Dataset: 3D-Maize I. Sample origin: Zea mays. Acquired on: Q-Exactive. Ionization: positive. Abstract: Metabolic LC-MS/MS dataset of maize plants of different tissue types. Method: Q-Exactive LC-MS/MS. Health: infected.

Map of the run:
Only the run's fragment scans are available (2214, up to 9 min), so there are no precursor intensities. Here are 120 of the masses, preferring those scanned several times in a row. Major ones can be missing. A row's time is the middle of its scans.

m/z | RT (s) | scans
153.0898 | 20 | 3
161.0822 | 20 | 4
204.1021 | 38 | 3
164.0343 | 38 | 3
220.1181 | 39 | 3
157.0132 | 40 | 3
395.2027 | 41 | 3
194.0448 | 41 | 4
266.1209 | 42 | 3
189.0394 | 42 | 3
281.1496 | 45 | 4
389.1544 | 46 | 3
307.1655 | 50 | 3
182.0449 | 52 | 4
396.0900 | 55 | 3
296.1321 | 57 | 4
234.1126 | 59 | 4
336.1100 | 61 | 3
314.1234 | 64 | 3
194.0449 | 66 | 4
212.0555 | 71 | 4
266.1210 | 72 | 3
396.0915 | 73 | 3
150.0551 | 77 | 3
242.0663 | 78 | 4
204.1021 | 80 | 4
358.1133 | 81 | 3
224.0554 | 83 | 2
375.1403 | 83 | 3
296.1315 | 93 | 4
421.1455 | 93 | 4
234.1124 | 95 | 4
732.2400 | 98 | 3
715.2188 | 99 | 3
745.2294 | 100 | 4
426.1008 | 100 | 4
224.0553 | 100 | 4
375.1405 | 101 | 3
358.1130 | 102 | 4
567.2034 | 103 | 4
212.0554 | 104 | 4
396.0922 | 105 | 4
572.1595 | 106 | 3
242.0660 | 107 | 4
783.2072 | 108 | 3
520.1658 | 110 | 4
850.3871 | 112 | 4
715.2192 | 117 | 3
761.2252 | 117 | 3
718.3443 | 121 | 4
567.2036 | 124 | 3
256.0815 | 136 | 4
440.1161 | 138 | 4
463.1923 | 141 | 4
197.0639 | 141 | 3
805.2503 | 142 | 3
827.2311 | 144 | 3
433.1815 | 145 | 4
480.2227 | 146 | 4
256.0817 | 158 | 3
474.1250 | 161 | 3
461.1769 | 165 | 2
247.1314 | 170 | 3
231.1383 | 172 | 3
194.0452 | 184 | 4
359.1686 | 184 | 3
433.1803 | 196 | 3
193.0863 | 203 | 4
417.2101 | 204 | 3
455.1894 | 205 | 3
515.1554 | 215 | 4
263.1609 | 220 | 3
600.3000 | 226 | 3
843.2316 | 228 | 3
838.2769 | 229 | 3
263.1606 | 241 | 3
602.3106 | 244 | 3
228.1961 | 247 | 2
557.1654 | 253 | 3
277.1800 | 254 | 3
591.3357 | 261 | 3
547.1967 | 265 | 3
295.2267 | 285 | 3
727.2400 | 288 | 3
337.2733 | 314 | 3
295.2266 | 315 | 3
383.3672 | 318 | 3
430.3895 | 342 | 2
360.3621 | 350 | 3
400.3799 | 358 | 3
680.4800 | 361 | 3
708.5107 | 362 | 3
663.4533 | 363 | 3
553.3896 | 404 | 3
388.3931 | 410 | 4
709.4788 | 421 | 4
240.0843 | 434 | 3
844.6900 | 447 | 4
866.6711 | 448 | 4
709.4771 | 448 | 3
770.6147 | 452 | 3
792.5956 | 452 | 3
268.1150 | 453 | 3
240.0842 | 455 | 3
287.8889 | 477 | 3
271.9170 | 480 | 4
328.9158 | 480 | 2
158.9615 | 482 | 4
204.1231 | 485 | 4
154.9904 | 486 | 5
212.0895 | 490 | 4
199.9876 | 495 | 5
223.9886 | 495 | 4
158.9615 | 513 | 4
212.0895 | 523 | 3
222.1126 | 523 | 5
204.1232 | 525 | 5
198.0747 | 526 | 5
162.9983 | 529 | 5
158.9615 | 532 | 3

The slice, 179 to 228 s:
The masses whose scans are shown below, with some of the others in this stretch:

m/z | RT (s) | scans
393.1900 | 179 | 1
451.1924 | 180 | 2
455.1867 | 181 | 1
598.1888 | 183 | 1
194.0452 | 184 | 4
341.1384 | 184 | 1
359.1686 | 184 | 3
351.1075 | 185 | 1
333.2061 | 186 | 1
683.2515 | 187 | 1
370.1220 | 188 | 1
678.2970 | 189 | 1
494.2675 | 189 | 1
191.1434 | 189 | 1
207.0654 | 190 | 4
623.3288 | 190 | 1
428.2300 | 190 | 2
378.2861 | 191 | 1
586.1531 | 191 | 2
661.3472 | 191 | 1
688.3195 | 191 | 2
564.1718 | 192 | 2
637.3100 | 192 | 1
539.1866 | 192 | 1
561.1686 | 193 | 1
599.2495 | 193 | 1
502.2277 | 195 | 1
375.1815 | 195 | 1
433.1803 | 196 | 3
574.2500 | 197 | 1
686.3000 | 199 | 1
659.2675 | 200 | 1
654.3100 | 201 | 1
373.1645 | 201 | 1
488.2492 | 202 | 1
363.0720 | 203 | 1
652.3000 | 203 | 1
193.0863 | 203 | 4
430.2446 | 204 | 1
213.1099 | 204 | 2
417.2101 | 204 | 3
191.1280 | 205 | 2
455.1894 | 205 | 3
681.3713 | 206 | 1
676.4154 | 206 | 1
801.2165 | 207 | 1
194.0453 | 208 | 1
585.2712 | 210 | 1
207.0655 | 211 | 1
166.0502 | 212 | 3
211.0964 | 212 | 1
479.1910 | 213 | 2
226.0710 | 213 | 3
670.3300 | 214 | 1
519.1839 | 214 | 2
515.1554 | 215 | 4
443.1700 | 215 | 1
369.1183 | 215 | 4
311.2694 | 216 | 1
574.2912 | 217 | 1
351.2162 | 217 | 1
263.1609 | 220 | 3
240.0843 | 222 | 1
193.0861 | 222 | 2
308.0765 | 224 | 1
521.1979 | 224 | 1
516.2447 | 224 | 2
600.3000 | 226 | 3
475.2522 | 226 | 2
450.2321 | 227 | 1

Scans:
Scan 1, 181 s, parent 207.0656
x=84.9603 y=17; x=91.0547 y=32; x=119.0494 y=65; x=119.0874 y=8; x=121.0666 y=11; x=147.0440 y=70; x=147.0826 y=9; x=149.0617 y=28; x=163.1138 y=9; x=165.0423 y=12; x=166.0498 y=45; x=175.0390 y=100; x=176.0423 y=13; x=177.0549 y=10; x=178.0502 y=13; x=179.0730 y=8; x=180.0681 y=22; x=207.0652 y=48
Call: Ion formula C11H11O4+; adduct and structure open.
Assigned peaks: 91.0547 C7H7+ | 119.0494 C8H7O+ | 147.0440 C9H7O2+ | 175.0390 C10H7O3+ | 177.0549 C10H9O3+ | 207.0652 C11H11O4+ (precursor)

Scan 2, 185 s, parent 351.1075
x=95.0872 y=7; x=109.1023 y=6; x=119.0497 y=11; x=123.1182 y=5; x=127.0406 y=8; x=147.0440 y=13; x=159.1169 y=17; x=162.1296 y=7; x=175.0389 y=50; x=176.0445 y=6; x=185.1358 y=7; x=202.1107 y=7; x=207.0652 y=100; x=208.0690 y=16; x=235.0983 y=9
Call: Ion formula C17H19O8+; adduct and structure open.
Assigned peaks: 109.1023 C8H13+ | 119.0497 C8H7O+ | 147.0440 C9H7O2+ | 159.1169 C12H15+ | 175.0389 C10H7O3+ | 207.0652 C11H11O4+

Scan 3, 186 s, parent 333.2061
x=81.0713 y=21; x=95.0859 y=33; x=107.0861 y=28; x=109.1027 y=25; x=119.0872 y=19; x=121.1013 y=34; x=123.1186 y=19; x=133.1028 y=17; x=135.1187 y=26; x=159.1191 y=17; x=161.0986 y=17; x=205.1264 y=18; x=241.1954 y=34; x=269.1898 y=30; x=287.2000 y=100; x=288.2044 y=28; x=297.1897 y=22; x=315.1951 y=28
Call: Mass differences fit CH2O2 + H2O to 269.1898. Candidate ion formulas, none certain: C20H29O4+ 0.93. Top candidate: [M+H]+ of C20H28O4. If C20H29O4+: fragment formulas: 315.1951 C20H27O3+, 287.2000 C19H27O2+, 269.1898 C19H25O+, 241.1954 C18H25+, 121.1013 C9H13+, 107.0861 C8H11+, 95.0859 C7H11+. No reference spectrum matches.

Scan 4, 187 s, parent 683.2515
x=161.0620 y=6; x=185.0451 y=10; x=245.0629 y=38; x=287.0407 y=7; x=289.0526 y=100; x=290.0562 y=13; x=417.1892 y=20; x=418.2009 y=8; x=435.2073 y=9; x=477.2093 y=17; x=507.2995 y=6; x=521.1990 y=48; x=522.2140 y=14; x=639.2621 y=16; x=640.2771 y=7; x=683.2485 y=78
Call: Mass differences fit CO2 to 639.2621, C6H10O5 to 521.1990. No formula scored well. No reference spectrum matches.

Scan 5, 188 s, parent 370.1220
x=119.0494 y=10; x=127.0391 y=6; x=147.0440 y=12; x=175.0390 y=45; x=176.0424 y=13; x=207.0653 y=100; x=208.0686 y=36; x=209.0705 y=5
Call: Best ion formula, uncertain: C17H21O9+. What was isolated is the M+1 isotope of that ion.

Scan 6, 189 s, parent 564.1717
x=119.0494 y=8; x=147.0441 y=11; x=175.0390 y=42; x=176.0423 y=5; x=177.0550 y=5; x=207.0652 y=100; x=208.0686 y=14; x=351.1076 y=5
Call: Ion formula C26H30NO13+; adduct and structure open.
Assigned peaks: 119.0494 C8H7O+ | 147.0441 C9H7O2+ | 175.0390 C10H7O3+ | 177.0550 C10H9O3+ | 207.0652 C11H11O4+ | 351.1076 C17H19O8+

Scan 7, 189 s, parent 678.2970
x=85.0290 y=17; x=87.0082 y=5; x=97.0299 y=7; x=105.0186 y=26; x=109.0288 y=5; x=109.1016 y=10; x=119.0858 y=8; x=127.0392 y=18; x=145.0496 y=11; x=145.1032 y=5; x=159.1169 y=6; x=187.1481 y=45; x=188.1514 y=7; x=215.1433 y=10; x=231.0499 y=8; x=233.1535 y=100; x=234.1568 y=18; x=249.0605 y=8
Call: Likely formula C30H44O16 ([M+NH4]+, ion C30H48NO16+).
Assigned peaks: 85.0290 C4H5O2+ | 87.0082 C3H3O3+ | 105.0186 C3H5O4+ | 109.0288 C6H5O2+ | 109.1016 C8H13+ | 119.0858 C9H11+ | 127.0392 C6H7O3+ | 145.0496 C6H9O4+ | 159.1169 C12H15+ | 187.1481 C14H19+ | 215.1433 C15H19O+ | 231.0499 C9H11O7+ | 233.1535 C15H21O2+ | 249.0605 C9H13O8+

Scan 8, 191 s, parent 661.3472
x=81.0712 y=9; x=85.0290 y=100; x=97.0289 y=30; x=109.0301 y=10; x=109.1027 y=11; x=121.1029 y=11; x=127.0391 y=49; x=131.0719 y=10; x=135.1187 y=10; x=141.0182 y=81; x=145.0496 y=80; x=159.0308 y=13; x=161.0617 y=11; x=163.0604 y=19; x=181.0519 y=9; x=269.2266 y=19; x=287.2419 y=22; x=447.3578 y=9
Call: Small ions: 127.0391 C6H7O3+, 97.0289 C5H5O2+, 85.0290 C4H5O2+. No formula scored well. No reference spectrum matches.

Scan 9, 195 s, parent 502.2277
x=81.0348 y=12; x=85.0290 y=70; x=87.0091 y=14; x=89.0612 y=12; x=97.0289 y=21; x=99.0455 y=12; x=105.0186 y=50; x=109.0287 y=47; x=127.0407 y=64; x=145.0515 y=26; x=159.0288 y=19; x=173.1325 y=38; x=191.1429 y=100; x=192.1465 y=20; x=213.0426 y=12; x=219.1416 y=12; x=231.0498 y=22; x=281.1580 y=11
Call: Likely formula C23H32O11 ([M+NH4]+, ion C23H36NO11+).
Assigned peaks: 85.0290 C4H5O2+ | 97.0289 C5H5O2+ | 105.0186 C3H5O4+ | 109.0287 C6H5O2+ | 159.0288 C6H7O5+ | 173.1325 C13H17+ | 191.1429 C13H19O+ | 213.0426 C12H7NO3+• | 231.0498 C9H11O7+

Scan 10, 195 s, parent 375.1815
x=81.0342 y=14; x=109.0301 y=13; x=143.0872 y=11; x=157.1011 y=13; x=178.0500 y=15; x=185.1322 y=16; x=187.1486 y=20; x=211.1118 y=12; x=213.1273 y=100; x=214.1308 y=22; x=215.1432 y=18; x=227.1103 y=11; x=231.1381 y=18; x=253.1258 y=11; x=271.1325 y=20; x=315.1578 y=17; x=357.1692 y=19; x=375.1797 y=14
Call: Best ion formula, uncertain: C21H27O6+. Another ion of the same compound would help confirm this.
Assigned peaks: 81.0342 C5H5O+ | 157.1011 C12H13+ | 185.1322 C14H17+ | 187.1486 C14H19+ | 211.1118 C15H15O+ | 213.1273 C15H17O+ | 215.1432 C15H19O+ | 231.1381 C15H19O2+ | 271.1325 C17H19O3+ | 357.1692 C21H25O5+ | 375.1797 C21H27O6+ (precursor)

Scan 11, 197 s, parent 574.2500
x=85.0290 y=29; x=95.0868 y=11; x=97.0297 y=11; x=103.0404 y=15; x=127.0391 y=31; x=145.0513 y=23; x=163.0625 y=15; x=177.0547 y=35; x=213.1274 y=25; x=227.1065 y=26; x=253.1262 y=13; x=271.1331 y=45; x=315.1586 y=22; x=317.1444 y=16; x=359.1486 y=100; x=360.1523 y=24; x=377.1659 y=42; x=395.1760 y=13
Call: Ion formula C26H40NO13+; adduct and structure open.
Assigned peaks: 85.0290 C4H5O2+ | 127.0391 C6H7O3+ | 163.0625 C9H9NO2+• | 177.0547 C10H9O3+ | 213.1274 C15H17O+ | 227.1065 C15H15O2+ | 271.1331 C17H19O3+ | 315.1586 C19H23O4+ | 317.1444 C11H25O10+ | 377.1659 C13H29O12+

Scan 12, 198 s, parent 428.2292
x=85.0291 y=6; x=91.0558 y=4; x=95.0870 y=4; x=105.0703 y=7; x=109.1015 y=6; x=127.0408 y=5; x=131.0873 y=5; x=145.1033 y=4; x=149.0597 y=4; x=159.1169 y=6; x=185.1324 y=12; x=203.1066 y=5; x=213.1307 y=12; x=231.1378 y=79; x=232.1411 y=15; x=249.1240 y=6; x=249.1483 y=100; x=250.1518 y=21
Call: Likely formula C21H30O8 ([M+NH4]+, ion C21H34NO8+).
Assigned peaks: 85.0291 C4H5O2+ | 105.0703 C8H9+ | 109.1015 C8H13+ | 149.0597 C9H9O2+ | 159.1169 C12H15+ | 185.1324 C14H17+ | 203.1066 C13H15O2+ | 231.1378 C15H19O2+ | 249.1483 C15H21O3+

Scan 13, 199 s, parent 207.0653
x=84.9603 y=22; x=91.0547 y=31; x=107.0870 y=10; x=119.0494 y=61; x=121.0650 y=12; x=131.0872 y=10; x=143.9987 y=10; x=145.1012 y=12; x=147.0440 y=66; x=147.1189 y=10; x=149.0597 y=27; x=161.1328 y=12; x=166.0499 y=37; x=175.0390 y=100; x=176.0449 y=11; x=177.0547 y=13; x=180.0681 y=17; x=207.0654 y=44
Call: Ion formula C11H11O4+; adduct and structure open.
Assigned peaks: 91.0547 C7H7+ | 119.0494 C8H7O+ | 121.0650 C8H9O+ | 147.0440 C9H7O2+ | 149.0597 C9H9O2+ | 175.0390 C10H7O3+ | 177.0547 C10H9O3+ | 207.0654 C11H11O4+ (precursor)

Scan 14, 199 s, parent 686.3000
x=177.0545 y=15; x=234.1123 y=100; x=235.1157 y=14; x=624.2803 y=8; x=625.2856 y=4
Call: Best ion formula, uncertain: C30H49NNaO15+. Another ion of the same compound would help confirm this.
Assigned peaks: 177.0545 C10H9O3+ | 234.1123 C13H16NO3+ | 625.2856 C29H46NaO13+

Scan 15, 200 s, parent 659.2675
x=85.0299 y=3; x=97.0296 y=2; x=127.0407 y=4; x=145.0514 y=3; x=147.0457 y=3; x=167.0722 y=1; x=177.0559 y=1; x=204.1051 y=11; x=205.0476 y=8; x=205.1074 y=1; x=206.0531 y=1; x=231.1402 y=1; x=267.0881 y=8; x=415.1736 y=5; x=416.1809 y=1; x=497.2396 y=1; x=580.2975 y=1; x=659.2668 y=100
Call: Small ions: 145.0514 C7H5N4+. No formula scored well. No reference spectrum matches.

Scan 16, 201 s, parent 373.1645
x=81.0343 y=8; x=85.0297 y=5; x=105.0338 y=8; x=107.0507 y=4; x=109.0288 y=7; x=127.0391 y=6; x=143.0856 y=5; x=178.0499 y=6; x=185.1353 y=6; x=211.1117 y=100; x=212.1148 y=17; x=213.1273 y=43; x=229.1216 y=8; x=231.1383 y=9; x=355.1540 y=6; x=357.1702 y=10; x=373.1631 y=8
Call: Likely formula C21H24O6 ([M+H]+, ion C21H25O6+).
Assigned peaks: 81.0343 C5H5O+ | 105.0338 C7H5O+ | 109.0288 C6H5O2+ | 127.0391 C6H7O3+ | 143.0856 C11H11+ | 211.1117 C15H15O+ | 213.1273 C15H17O+ | 231.1383 C15H19O2+ | 355.1540 C21H23O5+ | 373.1631 C21H25O6+ (precursor)

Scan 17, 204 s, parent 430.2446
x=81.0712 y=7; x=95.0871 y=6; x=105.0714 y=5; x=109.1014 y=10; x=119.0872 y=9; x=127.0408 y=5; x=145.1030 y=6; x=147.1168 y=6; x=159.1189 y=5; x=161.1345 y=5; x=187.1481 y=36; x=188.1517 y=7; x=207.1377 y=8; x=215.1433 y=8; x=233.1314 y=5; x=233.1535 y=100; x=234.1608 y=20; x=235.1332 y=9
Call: Likely formula C21H32O8 ([M+NH4]+, ion C21H36NO8+).
Assigned peaks: 109.1014 C8H13+ | 147.1168 C11H15+ | 187.1481 C14H19+ | 207.1377 C13H19O2+ | 215.1433 C15H19O+ | 233.1535 C15H21O2+ | 235.1332 C14H19O3+

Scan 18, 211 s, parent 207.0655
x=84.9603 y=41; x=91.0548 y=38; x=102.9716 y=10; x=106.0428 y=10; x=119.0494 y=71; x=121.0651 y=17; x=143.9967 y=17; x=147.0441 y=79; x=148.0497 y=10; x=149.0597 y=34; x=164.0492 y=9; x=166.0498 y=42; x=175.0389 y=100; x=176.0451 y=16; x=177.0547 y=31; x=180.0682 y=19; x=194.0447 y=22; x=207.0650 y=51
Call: Likely Sinapic acid, COc1cc(C=CC(=O)O)cc(OC)c1O or a close isomer (C11H12O5, [M+H-H2O]+).
Possible structures (probability): Sinapic acid, COc1cc(C=CC(=O)O)cc(OC)c1O as [M+H-H2O]+: 0.49 | 4-methoxy-8h-[1,3]dioxolo[4,5-h]chromene, COc1cc2c(c3c1OCO3)OCC=C2 as [M+H]+: 0.04 | not listed: 0.47
Assigned peaks: 91.0548 C7H7+ | 119.0494 C8H7O+ | 121.0651 C8H9O+ | 147.0441 C9H7O2+ | 149.0597 C9H9O2+ | 175.0389 C10H7O3+ | 177.0547 C10H9O3+ | 207.0650 C11H11O4+ (precursor)

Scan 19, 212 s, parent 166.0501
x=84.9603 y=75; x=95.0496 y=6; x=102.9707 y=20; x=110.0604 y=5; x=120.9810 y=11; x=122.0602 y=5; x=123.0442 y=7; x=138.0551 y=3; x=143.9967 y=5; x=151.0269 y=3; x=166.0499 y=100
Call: Probably not a sample metabolite as such: calcium adduct ion, CaC2H12N3O3+.

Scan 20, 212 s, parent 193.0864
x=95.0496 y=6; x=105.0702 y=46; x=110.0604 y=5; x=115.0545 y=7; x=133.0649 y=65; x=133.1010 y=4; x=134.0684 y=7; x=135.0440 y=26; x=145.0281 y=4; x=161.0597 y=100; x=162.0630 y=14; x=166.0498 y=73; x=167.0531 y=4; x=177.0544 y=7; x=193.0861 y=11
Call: Likely Sinapyl alcohol, COc1cc(C=CCO)cc(OC)c1O or a close isomer (C11H14O4, [M+H-H2O]+). Likely class: Phenols.
Possible structures for C11H14O4 [M+H-H2O]+ (probability): Sinapyl alcohol, COc1cc(C=CCO)cc(OC)c1O: 0.18 | not listed: 0.82
Assigned peaks: 95.0496 C6H7O+ | 105.0702 C8H9+ | 115.0545 C9H7+ | 133.0649 C9H9O+ | 135.0440 C8H7O2+ | 145.0281 C9H5O2+ | 161.0597 C10H9O2+ | 177.0544 C10H9O3+ | 193.0861 C11H13O3+ (precursor)

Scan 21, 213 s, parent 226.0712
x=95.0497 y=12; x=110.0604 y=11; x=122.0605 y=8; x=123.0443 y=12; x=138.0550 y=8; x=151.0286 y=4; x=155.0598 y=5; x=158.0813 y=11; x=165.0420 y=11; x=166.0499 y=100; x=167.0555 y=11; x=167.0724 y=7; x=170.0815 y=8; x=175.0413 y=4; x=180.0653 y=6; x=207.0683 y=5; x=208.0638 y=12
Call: [M+H]+ of C10H11NO5; a weak lead is HDMBOA, COc1ccc2c(c1)OC(O)C(=O)N2OC or something close to it.
Possible structures for C10H11NO5 [M+H]+ (probability): HDMBOA, COc1ccc2c(c1)OC(O)C(=O)N2OC: 0.27 | not listed: 0.73
Assigned peaks: 95.0497 C6H7O+ | 110.0604 C6H8NO+ | 122.0605 C7H8NO+ | 123.0443 C7H7O2+ | 138.0550 C7H8NO2+ | 165.0420 C8H7NO3+• | 166.0499 C8H8NO3+ | 170.0815 C8H12NO3+ | 180.0653 C9H10NO3+

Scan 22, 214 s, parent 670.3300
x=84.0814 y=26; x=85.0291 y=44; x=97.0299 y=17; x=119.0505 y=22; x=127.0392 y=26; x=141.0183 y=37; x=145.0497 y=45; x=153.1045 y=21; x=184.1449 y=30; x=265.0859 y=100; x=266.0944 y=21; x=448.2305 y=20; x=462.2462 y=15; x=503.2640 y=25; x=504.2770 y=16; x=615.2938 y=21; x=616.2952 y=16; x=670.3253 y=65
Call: Small ions: 127.0392 C6H7O3+, 85.0291 C4H5O2+, 84.0814 C5H10N+. No formula scored well. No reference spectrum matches.

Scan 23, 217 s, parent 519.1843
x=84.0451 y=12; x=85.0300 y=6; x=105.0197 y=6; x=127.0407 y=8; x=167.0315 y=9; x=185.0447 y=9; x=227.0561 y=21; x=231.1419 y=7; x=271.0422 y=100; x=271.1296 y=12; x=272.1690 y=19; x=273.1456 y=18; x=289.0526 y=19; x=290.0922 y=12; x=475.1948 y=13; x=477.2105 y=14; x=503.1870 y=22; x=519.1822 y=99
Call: Likely formula C24H32O11 ([M+Na]+, ion C24H32NaO11+).
Assigned peaks: 167.0315 C6H8NaO4+ | 185.0447 C8H9O5+ | 227.0561 C10H11O6+ | 271.0422 C9H12NaO8+ | 273.1456 C15H22NaO3+ | 289.0526 C9H14NaO9+ | 475.1948 C23H32NaO9+ | 519.1822 C24H32NaO11+ (precursor)

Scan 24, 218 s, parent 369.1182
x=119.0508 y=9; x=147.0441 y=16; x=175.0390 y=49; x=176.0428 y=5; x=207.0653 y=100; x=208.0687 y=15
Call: Best ion formula, uncertain: C17H21O9+. This spectrum alone may not be enough to confirm it.
Assigned peaks: 147.0441 C9H7O2+ | 175.0390 C10H7O3+ | 207.0653 C11H11O4+

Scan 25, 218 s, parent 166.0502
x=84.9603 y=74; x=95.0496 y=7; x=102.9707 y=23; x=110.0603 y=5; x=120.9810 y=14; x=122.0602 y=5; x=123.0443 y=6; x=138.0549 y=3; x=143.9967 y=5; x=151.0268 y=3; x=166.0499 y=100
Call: Probably not a sample metabolite as such: calcium adduct ion, CaC2H12N3O3+.

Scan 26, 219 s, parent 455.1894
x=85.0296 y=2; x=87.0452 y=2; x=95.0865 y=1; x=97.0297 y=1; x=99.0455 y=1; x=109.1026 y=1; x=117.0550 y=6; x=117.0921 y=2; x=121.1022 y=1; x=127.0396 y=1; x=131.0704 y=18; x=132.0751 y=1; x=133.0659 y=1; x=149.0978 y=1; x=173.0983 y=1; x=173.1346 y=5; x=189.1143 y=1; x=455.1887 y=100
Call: Best ion formula, uncertain: C20H32NaO10+.
Assigned peaks: 85.0296 C4H5O2+ | 87.0452 C4H7O2+ | 95.0865 C7H11+ | 117.0550 C5H9O3+ | 117.0921 C6H13O2+ | 121.1022 C9H13+ | 127.0396 C6H7O3+ | 131.0704 C6H11O3+ | 133.0659 C9H9O+ | 455.1887 C20H32NaO10+ (precursor)

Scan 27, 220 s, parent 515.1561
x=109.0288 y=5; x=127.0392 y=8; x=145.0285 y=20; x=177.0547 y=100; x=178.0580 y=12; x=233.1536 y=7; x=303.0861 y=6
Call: Likely formula C26H26O11 ([M+H]+, ion C26H27O11+). Likely class: Cinnamic acids and derivatives.
Possible structures for C26H28O12 [M+H-H2O]+ (probability): COc1cc(C=CC(=O)OC2C(O)C(O)C(O)C(OC(=O)C=Cc3ccc(O)c(OC)c3)C2O)ccc1O: 0.09 | COc1cc(C=CC(=O)OC2C(O)C(O)C(OC(=O)C=Cc3ccc(O)c(OC)c3)C(O)C2O)ccc1O: 0.06 | not listed: 0.85
Assigned peaks: 109.0288 C6H5O2+ | 127.0392 C6H7O3+ | 145.0285 C9H5O2+ | 177.0547 C10H9O3+ | 233.1536 C15H21O2+ | 303.0861 C16H15O6+

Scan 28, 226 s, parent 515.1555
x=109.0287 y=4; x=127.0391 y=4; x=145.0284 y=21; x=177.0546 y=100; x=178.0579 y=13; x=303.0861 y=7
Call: Likely formula C26H26O11 ([M+H]+, ion C26H27O11+).
Possible structures for C26H28O12 [M+H-H2O]+ (probability): COc1cc(C=CC(=O)OC2C(O)C(O)C(O)C(OC(=O)C=Cc3ccc(O)c(OC)c3)C2O)ccc1O: 0.09 | COc1cc(C=CC(=O)OC2C(O)C(O)C(OC(=O)C=Cc3ccc(O)c(OC)c3)C(O)C2O)ccc1O: 0.06 | not listed: 0.85
Assigned peaks: 109.0287 C6H5O2+ | 127.0391 C6H7O3+ | 145.0284 C9H5O2+ | 177.0546 C10H9O3+ | 303.0861 C16H15O6+

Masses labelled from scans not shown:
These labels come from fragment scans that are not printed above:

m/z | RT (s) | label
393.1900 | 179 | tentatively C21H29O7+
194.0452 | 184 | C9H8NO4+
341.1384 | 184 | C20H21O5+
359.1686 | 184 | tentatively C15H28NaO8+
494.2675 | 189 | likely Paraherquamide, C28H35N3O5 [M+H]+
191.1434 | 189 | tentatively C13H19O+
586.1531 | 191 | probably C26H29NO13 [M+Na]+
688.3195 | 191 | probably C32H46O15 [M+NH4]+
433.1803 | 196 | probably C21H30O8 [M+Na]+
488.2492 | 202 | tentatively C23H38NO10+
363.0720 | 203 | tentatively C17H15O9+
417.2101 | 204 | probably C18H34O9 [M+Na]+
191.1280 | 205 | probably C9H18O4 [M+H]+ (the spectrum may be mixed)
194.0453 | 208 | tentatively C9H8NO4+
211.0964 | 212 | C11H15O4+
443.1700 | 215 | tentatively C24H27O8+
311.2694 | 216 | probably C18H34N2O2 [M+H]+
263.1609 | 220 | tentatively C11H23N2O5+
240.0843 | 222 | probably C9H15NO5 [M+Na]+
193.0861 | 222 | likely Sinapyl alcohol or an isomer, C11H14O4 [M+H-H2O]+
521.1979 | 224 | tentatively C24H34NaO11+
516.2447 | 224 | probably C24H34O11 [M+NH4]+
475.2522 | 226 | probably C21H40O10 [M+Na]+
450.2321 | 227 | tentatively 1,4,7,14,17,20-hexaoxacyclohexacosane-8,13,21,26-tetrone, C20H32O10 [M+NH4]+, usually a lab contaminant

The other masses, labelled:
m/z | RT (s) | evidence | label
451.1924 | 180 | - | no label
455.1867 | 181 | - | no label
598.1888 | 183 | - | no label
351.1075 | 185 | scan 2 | C17H19O8+
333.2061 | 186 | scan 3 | no label
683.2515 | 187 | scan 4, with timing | probably [M+Na]+ of the molecule that gives 678.2970 (C30H44O16)
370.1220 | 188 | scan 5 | perhaps an isotope peak of C17H21O9+
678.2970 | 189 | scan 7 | probably C30H44O16 [M+NH4]+
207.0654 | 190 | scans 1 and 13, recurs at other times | C11H11O4+ (perhaps background, or a peak's tail)
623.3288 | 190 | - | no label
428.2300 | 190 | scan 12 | probably C21H30O8 [M+NH4]+
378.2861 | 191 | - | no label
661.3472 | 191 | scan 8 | no label
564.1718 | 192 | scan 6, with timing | probably [M+H]+ of the molecule that gives 586.1531 (C26H29NO13)
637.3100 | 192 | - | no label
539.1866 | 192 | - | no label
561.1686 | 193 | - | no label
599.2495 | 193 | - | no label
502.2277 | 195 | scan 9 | probably C23H32O11 [M+NH4]+
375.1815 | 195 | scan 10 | tentatively C21H27O6+
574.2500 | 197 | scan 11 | C26H40NO13+
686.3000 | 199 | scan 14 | tentatively C30H49NNaO15+
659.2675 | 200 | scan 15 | no label
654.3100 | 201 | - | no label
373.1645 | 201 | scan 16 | probably C21H24O6 [M+H]+
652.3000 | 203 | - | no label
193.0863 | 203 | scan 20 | likely Sinapyl alcohol or an isomer, C11H14O4 [M+H-H2O]+
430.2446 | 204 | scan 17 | probably C21H32O8 [M+NH4]+
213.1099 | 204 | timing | probably [M+Na]+ of the molecule that gives 191.1280 (C9H18O4)
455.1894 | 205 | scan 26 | tentatively C20H32NaO10+
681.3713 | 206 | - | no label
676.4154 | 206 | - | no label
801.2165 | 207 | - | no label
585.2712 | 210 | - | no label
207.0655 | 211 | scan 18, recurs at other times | likely Sinapic acid or an isomer, C11H12O5 [M+H-H2O]+ (perhaps background, or a peak's tail)
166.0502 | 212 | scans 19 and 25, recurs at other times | probably a calcium adduct ion (perhaps background, or a peak's tail)
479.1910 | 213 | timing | probably [M+H-H2O]+ of the molecule that gives 519.1839 (C24H32O11)
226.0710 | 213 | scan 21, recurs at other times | tentatively HDMBOA or an isomer, C10H11NO5 [M+H]+ (perhaps background, or a peak's tail)
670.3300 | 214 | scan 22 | no label
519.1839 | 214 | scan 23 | probably C24H32O11 [M+Na]+
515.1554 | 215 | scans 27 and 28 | probably C26H26O11 [M+H]+
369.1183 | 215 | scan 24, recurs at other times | tentatively C17H21O9+ (perhaps background, or a peak's tail)
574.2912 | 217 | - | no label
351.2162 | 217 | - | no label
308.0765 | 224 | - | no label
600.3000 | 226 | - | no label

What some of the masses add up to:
- At 189 s, 2 masses probably come from one molecule, C30H44O16: 678.2970 [M+NH4]+ and 683.2515 [M+Na]+.
- At 191 s, 2 masses probably come from one molecule, C26H29NO13: 586.1531 [M+Na]+ and 564.1718 [M+H]+.
- At 205 s, 2 masses probably come from one molecule, C9H18O4: 191.1280 [M+H]+ and 213.1099 [M+Na]+.
- At 214 s, 2 masses probably come from one molecule, C24H32O11: 519.1839 [M+Na]+ and 479.1910 [M+H-H2O]+.